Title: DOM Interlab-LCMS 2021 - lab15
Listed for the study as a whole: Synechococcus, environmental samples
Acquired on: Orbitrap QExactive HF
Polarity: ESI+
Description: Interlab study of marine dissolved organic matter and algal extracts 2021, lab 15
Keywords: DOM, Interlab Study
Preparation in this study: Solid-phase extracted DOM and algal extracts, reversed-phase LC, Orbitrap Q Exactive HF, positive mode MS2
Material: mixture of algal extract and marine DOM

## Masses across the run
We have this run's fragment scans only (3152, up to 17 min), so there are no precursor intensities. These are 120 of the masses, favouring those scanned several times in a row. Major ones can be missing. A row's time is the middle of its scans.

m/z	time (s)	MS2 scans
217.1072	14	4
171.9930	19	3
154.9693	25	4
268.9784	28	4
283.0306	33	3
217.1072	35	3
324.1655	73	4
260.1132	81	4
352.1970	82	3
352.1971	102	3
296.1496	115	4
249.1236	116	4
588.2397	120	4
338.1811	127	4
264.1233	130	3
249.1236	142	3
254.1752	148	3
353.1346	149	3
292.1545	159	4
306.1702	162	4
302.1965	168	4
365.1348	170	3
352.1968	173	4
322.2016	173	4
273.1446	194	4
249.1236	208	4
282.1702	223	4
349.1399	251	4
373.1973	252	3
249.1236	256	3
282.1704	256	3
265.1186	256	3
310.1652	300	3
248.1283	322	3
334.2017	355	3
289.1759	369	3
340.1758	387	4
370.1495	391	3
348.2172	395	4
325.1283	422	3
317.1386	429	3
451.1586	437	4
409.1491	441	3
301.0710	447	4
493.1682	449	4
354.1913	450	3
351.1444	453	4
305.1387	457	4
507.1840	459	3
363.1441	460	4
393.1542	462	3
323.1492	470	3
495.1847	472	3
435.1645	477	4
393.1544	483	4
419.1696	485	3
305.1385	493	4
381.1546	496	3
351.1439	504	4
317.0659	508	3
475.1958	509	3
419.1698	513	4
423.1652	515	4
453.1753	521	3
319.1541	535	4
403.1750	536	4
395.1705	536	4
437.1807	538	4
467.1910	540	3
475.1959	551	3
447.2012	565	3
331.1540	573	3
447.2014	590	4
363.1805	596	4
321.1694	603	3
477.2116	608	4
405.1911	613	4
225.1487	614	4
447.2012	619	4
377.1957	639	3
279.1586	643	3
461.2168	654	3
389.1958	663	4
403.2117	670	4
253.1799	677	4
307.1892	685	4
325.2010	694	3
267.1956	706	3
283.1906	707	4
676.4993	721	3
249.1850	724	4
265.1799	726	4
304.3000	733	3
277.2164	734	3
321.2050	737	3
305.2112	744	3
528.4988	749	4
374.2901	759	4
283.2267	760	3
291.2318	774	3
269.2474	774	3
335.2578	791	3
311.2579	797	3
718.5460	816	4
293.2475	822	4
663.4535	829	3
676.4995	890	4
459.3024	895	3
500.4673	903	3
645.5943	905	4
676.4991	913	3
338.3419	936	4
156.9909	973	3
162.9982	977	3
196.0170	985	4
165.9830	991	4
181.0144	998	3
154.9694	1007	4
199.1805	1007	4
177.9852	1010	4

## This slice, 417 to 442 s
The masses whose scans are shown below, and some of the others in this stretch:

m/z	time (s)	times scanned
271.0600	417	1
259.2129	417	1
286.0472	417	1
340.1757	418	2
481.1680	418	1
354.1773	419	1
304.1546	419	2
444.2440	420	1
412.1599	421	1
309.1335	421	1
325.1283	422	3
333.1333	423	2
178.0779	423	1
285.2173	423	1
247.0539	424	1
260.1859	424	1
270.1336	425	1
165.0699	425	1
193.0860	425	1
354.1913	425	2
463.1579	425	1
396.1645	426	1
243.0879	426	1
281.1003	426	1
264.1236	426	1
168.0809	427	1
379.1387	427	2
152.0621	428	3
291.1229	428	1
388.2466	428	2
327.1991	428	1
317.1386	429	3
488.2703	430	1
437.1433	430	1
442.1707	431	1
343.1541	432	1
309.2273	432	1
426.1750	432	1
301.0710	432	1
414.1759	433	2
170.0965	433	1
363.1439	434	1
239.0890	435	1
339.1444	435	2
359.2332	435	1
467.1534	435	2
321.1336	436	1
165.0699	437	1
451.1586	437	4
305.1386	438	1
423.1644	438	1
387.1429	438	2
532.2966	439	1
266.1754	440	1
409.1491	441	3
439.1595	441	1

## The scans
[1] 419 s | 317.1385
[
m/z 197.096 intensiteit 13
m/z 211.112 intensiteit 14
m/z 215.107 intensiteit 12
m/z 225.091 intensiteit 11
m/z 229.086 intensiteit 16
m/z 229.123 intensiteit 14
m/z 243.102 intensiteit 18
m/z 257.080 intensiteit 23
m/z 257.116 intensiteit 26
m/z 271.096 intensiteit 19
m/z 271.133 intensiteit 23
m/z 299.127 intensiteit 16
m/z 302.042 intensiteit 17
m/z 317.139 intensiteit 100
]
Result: The ion is C18H21O5+.
Peak assignments:
- 317.139: C18H21O5+ precursor
- 243.102: C15H15O3+ (C3H6O2 lost)
- 229.123: C15H17O2+ (C3H4O3 lost)
- 229.086: C14H13O3+ (C4H8O2 lost)
- 225.091: C15H13O2+ (C3H8O3 lost)
- 215.107: C14H15O2+
- 211.112: C15H15O+
- 197.096: C14H13O+

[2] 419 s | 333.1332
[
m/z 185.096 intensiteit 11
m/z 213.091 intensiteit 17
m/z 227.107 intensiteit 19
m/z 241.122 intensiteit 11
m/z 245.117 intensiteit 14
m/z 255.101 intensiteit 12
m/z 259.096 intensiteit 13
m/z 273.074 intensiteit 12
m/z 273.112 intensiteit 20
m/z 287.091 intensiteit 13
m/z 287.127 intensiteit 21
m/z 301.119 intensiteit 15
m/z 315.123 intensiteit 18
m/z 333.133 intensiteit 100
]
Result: The ion is C18H21O6+.
Peak assignments:
- 333.133: C18H21O6+ precursor
- 315.123: C18H19O5+ (H2O lost)
- 259.096: C15H15O4+ (C3H6O2 lost)
- 245.117: C15H17O3+ (C3H4O3 lost)
- 241.122: C16H17O2+ (C2H4O4 lost)
- 227.107: C15H15O2+
- 213.091: C14H13O2+
- 185.096: C13H13O+

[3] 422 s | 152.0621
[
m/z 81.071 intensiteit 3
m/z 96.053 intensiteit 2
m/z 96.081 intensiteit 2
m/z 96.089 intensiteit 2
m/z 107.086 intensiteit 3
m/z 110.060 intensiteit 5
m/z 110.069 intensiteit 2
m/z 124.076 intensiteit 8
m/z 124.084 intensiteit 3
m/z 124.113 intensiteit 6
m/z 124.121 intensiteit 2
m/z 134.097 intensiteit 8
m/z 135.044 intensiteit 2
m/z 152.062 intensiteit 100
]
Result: Not annotated.

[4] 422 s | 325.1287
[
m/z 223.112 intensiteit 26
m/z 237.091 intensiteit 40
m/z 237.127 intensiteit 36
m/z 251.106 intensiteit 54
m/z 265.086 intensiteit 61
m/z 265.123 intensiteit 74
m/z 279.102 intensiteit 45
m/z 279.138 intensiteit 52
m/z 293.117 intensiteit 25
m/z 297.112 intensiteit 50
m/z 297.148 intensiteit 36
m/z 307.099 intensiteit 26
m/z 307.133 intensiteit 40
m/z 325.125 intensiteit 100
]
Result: Best ion formula, uncertain: C16H21O7+. This spectrum alone may not be enough to confirm it.

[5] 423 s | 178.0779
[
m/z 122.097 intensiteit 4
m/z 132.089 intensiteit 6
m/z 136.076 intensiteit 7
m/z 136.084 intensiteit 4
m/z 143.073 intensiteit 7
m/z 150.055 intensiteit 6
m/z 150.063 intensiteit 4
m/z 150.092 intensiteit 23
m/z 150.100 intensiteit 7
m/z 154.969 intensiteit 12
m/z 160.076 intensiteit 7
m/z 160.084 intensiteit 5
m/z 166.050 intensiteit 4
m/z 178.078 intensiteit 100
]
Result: No confident match or formula.

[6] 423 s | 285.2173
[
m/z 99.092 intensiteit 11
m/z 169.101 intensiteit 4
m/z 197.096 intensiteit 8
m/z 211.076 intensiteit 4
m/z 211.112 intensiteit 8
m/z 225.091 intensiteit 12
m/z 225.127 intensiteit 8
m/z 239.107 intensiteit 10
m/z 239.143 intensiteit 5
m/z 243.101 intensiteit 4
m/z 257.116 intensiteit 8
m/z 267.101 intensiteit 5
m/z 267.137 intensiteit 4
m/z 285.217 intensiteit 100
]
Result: Small ions: 99.092 C5H11N2+.

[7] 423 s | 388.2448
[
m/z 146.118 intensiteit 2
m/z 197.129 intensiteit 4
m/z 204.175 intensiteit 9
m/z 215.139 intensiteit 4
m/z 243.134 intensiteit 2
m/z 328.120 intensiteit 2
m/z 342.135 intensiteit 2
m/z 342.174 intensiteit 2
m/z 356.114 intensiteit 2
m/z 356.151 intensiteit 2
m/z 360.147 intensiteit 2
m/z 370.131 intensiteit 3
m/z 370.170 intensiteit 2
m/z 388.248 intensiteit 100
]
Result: Small ions: 146.118 C7H16NO2+.

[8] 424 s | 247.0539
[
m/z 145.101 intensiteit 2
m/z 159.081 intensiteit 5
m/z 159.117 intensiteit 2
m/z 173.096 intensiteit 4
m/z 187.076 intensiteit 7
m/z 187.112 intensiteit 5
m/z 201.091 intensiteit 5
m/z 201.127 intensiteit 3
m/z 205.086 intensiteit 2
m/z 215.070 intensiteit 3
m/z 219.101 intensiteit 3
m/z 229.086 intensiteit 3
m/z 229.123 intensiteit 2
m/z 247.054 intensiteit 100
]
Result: Small ions: 159.081 C11H11O+.

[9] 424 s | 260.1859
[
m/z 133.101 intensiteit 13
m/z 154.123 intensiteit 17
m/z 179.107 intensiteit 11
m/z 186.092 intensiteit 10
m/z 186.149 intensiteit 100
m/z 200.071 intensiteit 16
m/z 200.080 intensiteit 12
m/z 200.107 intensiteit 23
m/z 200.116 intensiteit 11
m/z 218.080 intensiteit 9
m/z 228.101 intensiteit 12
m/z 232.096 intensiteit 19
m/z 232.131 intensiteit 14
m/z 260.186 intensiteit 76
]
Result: Best ion formula, uncertain: C13H26NO4+.
Peak assignments:
- 260.186: C13H26NO4+ precursor
- 186.149: C10H20NO2+ (C3H6O2 lost)
- 179.107: C11H15O2+
- 154.123: C9H16NO+
- 133.101: C10H13+

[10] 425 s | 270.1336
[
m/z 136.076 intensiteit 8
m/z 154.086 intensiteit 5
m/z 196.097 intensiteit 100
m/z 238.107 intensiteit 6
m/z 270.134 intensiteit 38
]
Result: The ion is C13H20NO5+.
Peak assignments:
- 270.134: C13H20NO5+ precursor
- 238.107: C12H16NO4+ (CH4O lost)
- 196.097: C10H14NO3+ (C3H6O2 lost)
- 154.086: C8H12NO2+
- 136.076: C8H10NO+

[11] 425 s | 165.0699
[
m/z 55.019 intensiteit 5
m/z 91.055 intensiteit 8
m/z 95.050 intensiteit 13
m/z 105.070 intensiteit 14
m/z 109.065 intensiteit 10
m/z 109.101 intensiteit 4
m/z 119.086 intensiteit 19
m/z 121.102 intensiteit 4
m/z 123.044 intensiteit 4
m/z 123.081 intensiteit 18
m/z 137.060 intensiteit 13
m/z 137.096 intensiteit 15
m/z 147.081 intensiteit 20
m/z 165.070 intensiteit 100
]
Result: Small ions: 91.055 C7H7+.

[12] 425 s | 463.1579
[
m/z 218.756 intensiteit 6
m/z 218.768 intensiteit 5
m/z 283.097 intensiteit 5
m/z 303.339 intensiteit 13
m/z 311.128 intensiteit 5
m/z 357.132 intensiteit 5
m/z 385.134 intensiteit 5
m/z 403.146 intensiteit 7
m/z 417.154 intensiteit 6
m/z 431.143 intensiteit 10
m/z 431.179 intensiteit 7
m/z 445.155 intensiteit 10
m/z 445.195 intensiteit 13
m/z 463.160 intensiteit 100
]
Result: Best ion formula, uncertain: C21H28NaO10+.

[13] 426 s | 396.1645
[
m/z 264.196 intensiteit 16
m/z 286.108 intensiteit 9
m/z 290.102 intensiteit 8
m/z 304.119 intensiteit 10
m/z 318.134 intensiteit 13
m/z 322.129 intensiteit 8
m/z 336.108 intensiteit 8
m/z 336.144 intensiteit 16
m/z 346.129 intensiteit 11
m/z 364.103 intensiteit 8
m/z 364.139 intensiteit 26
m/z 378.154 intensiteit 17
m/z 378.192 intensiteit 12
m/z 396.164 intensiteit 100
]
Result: Mass differences fit H2O to 378.154, CH4O to 364.139, C2H4O2 to 336.144.

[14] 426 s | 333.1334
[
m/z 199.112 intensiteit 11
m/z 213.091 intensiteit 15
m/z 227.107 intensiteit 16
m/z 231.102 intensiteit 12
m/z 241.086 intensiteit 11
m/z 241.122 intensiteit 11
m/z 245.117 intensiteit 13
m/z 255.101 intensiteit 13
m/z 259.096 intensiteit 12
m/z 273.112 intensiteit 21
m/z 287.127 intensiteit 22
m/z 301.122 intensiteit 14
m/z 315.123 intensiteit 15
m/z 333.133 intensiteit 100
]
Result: The ion is C18H21O6+.
Peak assignments:
- 333.133: C18H21O6+ precursor
- 315.123: C18H19O5+ (H2O lost)
- 273.112: C16H17O4+ (C2H4O2 lost)
- 259.096: C15H15O4+ (C3H6O2 lost)
- 245.117: C15H17O3+ (C3H4O3 lost)
- 241.122: C16H17O2+ (C2H4O4 lost)
- 241.086: C15H13O3+ (C3H8O3 lost)
- 231.102: C14H15O3+
- 227.107: C15H15O2+
- 213.091: C14H13O2+
- 199.112: C14H15O+

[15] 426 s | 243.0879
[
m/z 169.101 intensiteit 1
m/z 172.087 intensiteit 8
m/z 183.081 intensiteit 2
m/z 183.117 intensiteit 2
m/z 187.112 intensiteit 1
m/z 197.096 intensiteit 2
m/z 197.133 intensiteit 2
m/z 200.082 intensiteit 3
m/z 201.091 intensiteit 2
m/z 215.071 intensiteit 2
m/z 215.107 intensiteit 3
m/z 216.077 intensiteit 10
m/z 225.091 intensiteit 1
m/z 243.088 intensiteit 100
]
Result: Tentatively lumichrome, Cc1cc2nc3[nH]c(=O)[nH]c(=O)c3nc2cc1C (C12H10N4O2, [M+H]+). Likely class: Pteridines and derivatives.
Structure candidates for C12H10N4O2 [M+H]+, most likely first:
- 0.66 lumichrome, Cc1cc2nc3[nH]c(=O)[nH]c(=O)c3nc2cc1C
- 0.07 8,9-dimethyl-1H-pyrimido[5,4-c]cinnoline-2,4-dione, Cc1cc2nnc3c(=O)[nH]c(=O)[nH]c3c2cc1C
- 0.27 something else
Peak assignments:
- 243.088: C12H11N4O2+ precursor
- 216.077: C11H10N3O2+ (HCN lost)
- 201.091: C11H11N3O+•
- 200.082: C11H10N3O+ (HNCO lost)
- 183.081: C11H9N3+•
- 172.087: C10H10N3+ (C2HNO2 lost)

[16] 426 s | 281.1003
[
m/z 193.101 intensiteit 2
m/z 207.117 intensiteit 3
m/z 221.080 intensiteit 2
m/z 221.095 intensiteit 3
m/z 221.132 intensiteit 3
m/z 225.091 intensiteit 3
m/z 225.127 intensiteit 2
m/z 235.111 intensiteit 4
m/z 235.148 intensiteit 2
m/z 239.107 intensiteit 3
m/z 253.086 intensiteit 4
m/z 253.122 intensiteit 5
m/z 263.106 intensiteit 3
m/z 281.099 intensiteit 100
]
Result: Mass differences fit C2H4O2 to 221.080.

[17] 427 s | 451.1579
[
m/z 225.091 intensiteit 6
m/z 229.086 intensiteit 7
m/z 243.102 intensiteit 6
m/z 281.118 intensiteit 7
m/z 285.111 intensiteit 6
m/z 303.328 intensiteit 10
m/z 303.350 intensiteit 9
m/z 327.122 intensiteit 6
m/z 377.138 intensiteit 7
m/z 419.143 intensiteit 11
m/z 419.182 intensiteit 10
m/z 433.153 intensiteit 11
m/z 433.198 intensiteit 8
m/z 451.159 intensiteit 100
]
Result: Best ion formula, uncertain: C20H28NaO10+. This scan alone may not settle the call.

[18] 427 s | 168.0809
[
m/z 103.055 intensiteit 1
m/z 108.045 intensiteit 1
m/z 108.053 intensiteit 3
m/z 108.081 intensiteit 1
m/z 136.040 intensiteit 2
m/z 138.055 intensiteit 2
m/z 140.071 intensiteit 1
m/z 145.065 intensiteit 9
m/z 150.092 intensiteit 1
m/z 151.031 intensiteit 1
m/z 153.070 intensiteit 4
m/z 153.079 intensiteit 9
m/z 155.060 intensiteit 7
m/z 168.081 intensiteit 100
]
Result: Small ions: 103.055 C8H7+.

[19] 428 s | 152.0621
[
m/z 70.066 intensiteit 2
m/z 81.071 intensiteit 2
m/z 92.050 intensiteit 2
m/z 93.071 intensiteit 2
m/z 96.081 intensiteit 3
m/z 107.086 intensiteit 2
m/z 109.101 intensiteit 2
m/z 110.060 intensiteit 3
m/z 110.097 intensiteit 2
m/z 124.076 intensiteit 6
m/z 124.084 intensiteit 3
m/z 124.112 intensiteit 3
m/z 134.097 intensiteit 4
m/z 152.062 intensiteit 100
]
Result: Not annotated.

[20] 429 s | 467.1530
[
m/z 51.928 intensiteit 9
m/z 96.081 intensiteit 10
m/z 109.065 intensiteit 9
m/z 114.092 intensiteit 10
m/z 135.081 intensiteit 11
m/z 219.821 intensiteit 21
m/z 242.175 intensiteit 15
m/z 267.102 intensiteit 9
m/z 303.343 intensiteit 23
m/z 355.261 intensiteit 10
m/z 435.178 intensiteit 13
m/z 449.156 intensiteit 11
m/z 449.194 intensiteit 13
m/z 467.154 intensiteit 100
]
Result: Small ions: 135.081 C9H11O+, 114.092 C6H12NO+, 109.065 C7H9O+, 96.081 C6H10N+.

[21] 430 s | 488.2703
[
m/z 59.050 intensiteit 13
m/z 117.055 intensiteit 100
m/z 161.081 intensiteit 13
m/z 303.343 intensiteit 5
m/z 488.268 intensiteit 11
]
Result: Ion C20H42NO12+, likely [M+NH4]+ of C20H38O12; structure open. Likely class: Carboxylic acids and derivatives.
Structure candidates for C20H38O12 [M+NH4]+, most likely first:
- 0.46 COC(=O)COCCOCCOCCOCCOCCOCCOCCOCC(=O)OC
- 0.08 O=C(O)CCOCCOCCOCCOCCOCCOCCOCCOCCC(=O)O
- 0.46 something else
Peak assignments:
- 488.268: C20H42NO12+ precursor
- 161.081: C7H13O4+
- 117.055: C5H9O3+
- 59.050: C3H7O+

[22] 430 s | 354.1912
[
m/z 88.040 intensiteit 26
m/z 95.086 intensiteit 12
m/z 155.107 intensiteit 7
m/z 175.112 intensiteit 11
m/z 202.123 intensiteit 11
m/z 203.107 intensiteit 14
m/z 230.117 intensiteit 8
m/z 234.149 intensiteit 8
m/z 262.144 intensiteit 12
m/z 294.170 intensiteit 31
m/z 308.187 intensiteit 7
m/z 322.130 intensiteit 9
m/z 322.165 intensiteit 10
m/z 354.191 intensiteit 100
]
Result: Ion C18H28NO6+, likely [M+H]+ of C18H27NO6; structure open. Likely class: Carboxylic acids and derivatives.
Structure candidates for C18H27NO6 [M+H]+, most likely first:
- 0.12 COC(=O)CC1C(C(C)=CC=CC(C)C(=O)OC)CNC1C(=O)OC (in silico)
- 0.88 something else
Peak assignments:
- 354.191: C18H28NO6+ precursor
- 308.187: C17H26NO4+ (CH2O2 lost)
- 294.170: C16H24NO4+ (C2H4O2 lost)
- 262.144: C15H20NO3+ (C3H8O3 lost)
- 234.149: C14H20NO2+
- 203.107: C13H15O2+
- 202.123: C13H16NO+
- 175.112: C12H15O+
- 155.107: C9H15O2+
- 95.086: C7H11+
- 88.040: C3H6NO2+

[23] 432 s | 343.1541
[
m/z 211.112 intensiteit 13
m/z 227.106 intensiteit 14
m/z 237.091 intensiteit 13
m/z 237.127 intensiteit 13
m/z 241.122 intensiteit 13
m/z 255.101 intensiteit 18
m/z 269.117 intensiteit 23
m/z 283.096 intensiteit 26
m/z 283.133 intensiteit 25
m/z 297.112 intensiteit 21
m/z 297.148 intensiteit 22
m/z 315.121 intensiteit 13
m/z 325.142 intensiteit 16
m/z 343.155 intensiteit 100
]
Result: The ion is C20H23O5+.
Peak assignments:
- 343.155: C20H23O5+ precursor
- 283.133: C18H19O3+ (C2H4O2 lost)
- 269.117: C17H17O3+ (C3H6O2 lost)
- 255.101: C16H15O3+ (C4H8O2 lost)
- 241.122: C16H17O2+
- 237.127: C17H17O+
- 237.091: C16H13O2+
- 227.106: C15H15O2+
- 211.112: C15H15O+

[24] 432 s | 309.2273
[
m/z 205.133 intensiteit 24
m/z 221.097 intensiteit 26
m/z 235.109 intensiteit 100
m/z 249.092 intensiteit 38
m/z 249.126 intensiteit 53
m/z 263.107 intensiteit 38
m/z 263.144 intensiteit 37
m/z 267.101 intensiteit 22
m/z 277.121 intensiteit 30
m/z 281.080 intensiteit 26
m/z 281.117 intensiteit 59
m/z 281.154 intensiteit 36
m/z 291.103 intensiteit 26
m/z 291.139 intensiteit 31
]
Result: No annotation.

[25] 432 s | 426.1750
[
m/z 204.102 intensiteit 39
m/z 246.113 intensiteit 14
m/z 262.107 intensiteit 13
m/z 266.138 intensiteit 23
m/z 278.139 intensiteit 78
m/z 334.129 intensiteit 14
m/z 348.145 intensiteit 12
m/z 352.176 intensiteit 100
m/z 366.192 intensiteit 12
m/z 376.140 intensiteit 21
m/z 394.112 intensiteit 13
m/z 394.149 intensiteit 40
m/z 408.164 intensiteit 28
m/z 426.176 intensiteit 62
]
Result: Mass differences fit CH4O to 394.149, C2H2O3 to 352.176, C6H12O6 to 246.113.

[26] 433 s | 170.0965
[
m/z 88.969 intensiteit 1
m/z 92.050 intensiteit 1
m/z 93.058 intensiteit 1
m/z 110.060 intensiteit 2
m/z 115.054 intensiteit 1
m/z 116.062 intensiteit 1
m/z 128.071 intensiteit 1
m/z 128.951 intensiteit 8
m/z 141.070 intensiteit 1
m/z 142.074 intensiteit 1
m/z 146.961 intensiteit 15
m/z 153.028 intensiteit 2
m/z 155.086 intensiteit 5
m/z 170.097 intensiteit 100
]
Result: Best ion formula, uncertain: C12H12N+. This scan alone may not settle the call.

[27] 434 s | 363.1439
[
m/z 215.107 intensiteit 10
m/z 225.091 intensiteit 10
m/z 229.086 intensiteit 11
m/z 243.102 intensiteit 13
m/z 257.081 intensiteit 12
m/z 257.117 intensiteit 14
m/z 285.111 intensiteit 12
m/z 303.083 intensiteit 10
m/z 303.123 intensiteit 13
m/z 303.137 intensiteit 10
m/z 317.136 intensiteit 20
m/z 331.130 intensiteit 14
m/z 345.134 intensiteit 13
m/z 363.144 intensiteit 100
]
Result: Ion C19H23O7+, likely [M+H]+ of C19H22O7; structure open.
Structure candidates for C19H22O7 [M+H]+, most likely first:
- 0.14 Nagilactone C, CC(C)c1oc(=O)cc2c1C(O)C1OC(=O)C3(C)C(O)C4OC4C2(C)C13
- 0.86 something else
Peak assignments:
- 363.144: C19H23O7+ precursor
- 345.134: C19H21O6+ (H2O lost)
- 303.123: C17H19O5+ (C2H4O2 lost)
- 257.081: C15H13O4+
- 243.102: C15H15O3+
- 229.086: C14H13O3+
- 225.091: C15H13O2+
- 215.107: C14H15O2+

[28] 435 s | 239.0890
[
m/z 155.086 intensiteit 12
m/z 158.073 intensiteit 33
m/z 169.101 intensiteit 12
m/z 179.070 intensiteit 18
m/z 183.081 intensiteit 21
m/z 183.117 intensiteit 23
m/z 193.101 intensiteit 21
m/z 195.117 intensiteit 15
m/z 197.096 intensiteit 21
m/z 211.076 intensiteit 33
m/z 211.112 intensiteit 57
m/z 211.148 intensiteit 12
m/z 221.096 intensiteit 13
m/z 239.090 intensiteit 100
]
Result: Small ions: 155.086 C12H11+.

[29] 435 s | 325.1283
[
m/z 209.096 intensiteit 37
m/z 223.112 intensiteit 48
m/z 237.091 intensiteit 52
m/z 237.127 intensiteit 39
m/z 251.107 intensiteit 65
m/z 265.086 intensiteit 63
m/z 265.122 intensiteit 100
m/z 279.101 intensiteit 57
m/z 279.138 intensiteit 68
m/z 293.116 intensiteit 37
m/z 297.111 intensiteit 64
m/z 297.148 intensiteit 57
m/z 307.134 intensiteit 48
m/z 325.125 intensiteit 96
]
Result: Best ion formula, uncertain: C16H21O7+. This spectrum alone may not be enough to confirm it.

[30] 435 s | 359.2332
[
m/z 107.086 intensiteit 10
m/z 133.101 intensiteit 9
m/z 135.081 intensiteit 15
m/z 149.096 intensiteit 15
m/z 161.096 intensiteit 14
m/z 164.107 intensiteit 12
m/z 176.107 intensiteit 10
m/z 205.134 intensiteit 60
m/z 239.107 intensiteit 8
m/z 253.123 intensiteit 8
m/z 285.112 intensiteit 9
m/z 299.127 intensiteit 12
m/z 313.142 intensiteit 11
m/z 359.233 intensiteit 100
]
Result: Tentative formulas, best first: C21H31N2O3+ 0.43. Small ions: 164.107 C10H14NO+, 161.096 C11H13O+, 149.096 C10H13O+, 135.081 C9H11O+, 133.101 C10H13+, 107.086 C8H11+.

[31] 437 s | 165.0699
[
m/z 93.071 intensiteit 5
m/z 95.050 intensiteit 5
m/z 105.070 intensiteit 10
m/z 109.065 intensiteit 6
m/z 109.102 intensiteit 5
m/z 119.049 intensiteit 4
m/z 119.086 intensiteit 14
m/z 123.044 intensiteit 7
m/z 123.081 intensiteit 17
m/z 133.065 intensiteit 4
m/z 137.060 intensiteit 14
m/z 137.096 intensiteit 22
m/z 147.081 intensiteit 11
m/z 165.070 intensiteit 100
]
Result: Unknown.

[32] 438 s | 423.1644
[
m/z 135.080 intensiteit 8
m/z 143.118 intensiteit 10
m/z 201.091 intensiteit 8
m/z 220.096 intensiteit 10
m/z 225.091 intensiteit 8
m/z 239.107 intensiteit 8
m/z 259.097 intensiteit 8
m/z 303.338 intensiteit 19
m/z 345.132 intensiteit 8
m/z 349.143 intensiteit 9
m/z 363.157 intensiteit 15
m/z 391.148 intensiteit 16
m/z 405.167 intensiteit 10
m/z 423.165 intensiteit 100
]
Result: Best ion formula, uncertain: C21H27O9+. This scan alone may not settle the call.

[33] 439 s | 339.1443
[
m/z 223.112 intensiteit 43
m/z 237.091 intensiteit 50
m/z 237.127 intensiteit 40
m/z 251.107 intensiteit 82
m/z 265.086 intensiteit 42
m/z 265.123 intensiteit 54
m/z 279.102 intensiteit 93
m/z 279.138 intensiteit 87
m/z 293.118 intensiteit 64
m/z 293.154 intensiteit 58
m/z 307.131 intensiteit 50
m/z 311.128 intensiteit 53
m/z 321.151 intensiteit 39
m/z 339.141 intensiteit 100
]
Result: Best ion formula, uncertain: C17H23O7+. This ion alone may not settle the call.

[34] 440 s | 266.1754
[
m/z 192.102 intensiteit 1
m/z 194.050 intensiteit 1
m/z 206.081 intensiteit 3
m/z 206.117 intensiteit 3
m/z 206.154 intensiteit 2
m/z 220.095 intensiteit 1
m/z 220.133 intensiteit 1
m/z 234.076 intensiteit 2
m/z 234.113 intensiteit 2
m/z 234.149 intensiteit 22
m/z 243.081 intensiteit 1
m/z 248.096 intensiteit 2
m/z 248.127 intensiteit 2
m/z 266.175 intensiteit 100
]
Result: The ion is C15H24NO3+.
Peak assignments:
- 266.175: C15H24NO3+ precursor
- 234.149: C14H20NO2+ (CH4O lost)
- 220.133: C13H18NO2+ (C2H6O lost)
- 206.154: C13H20NO+ (C2H4O2 lost)
- 206.117: C12H16NO2+ (C3H8O lost)
- 192.102: C11H14NO2+ (C4H10O lost)

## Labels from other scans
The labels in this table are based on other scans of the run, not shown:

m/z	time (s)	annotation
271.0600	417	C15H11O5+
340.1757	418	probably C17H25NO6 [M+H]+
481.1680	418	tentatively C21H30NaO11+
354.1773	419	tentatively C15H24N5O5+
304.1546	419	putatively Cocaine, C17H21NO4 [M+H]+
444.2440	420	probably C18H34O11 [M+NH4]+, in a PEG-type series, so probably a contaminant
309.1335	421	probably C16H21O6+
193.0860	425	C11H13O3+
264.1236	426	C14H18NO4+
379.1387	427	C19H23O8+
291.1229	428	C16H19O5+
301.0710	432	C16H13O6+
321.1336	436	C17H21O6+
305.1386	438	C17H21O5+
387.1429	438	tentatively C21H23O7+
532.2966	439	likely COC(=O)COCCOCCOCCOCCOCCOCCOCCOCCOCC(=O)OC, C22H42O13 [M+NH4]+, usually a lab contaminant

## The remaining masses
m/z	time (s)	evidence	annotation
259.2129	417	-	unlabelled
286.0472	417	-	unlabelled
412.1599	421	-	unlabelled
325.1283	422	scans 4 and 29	tentatively C16H21O7+
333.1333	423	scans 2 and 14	C18H21O6+
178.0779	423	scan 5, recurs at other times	unlabelled (perhaps background, or a peak's tail)
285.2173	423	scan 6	unlabelled
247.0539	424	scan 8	unlabelled
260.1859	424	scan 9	tentatively C13H26NO4+
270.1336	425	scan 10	C13H20NO5+
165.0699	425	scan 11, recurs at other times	unlabelled (perhaps background, or a peak's tail)
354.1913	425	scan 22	probably C18H27NO6 [M+H]+
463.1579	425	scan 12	tentatively C21H28NaO10+
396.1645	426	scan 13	unlabelled
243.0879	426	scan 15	tentatively lumichrome, C12H10N4O2 [M+H]+
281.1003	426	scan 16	unlabelled
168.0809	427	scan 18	unlabelled
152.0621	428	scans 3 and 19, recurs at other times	unlabelled (perhaps background, or a peak's tail)
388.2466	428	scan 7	unlabelled
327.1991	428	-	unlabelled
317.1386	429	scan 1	C18H21O5+
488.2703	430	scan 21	probably C20H38O12 [M+NH4]+, in a PEG-type series, so probably a contaminant
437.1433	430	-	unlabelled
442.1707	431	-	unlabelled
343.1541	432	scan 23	C20H23O5+
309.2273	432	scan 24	unlabelled
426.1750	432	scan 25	unlabelled
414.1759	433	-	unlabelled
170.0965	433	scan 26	tentatively C12H12N+
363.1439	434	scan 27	probably C19H22O7 [M+H]+
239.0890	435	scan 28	unlabelled
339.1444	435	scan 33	tentatively C17H23O7+
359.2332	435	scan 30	unlabelled
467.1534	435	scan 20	unlabelled
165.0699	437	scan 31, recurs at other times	unlabelled (perhaps background, or a peak's tail)
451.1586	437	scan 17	tentatively C20H28NaO10+
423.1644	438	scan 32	tentatively C21H27O9+
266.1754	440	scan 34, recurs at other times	C15H24NO3+ (perhaps background, or a peak's tail)
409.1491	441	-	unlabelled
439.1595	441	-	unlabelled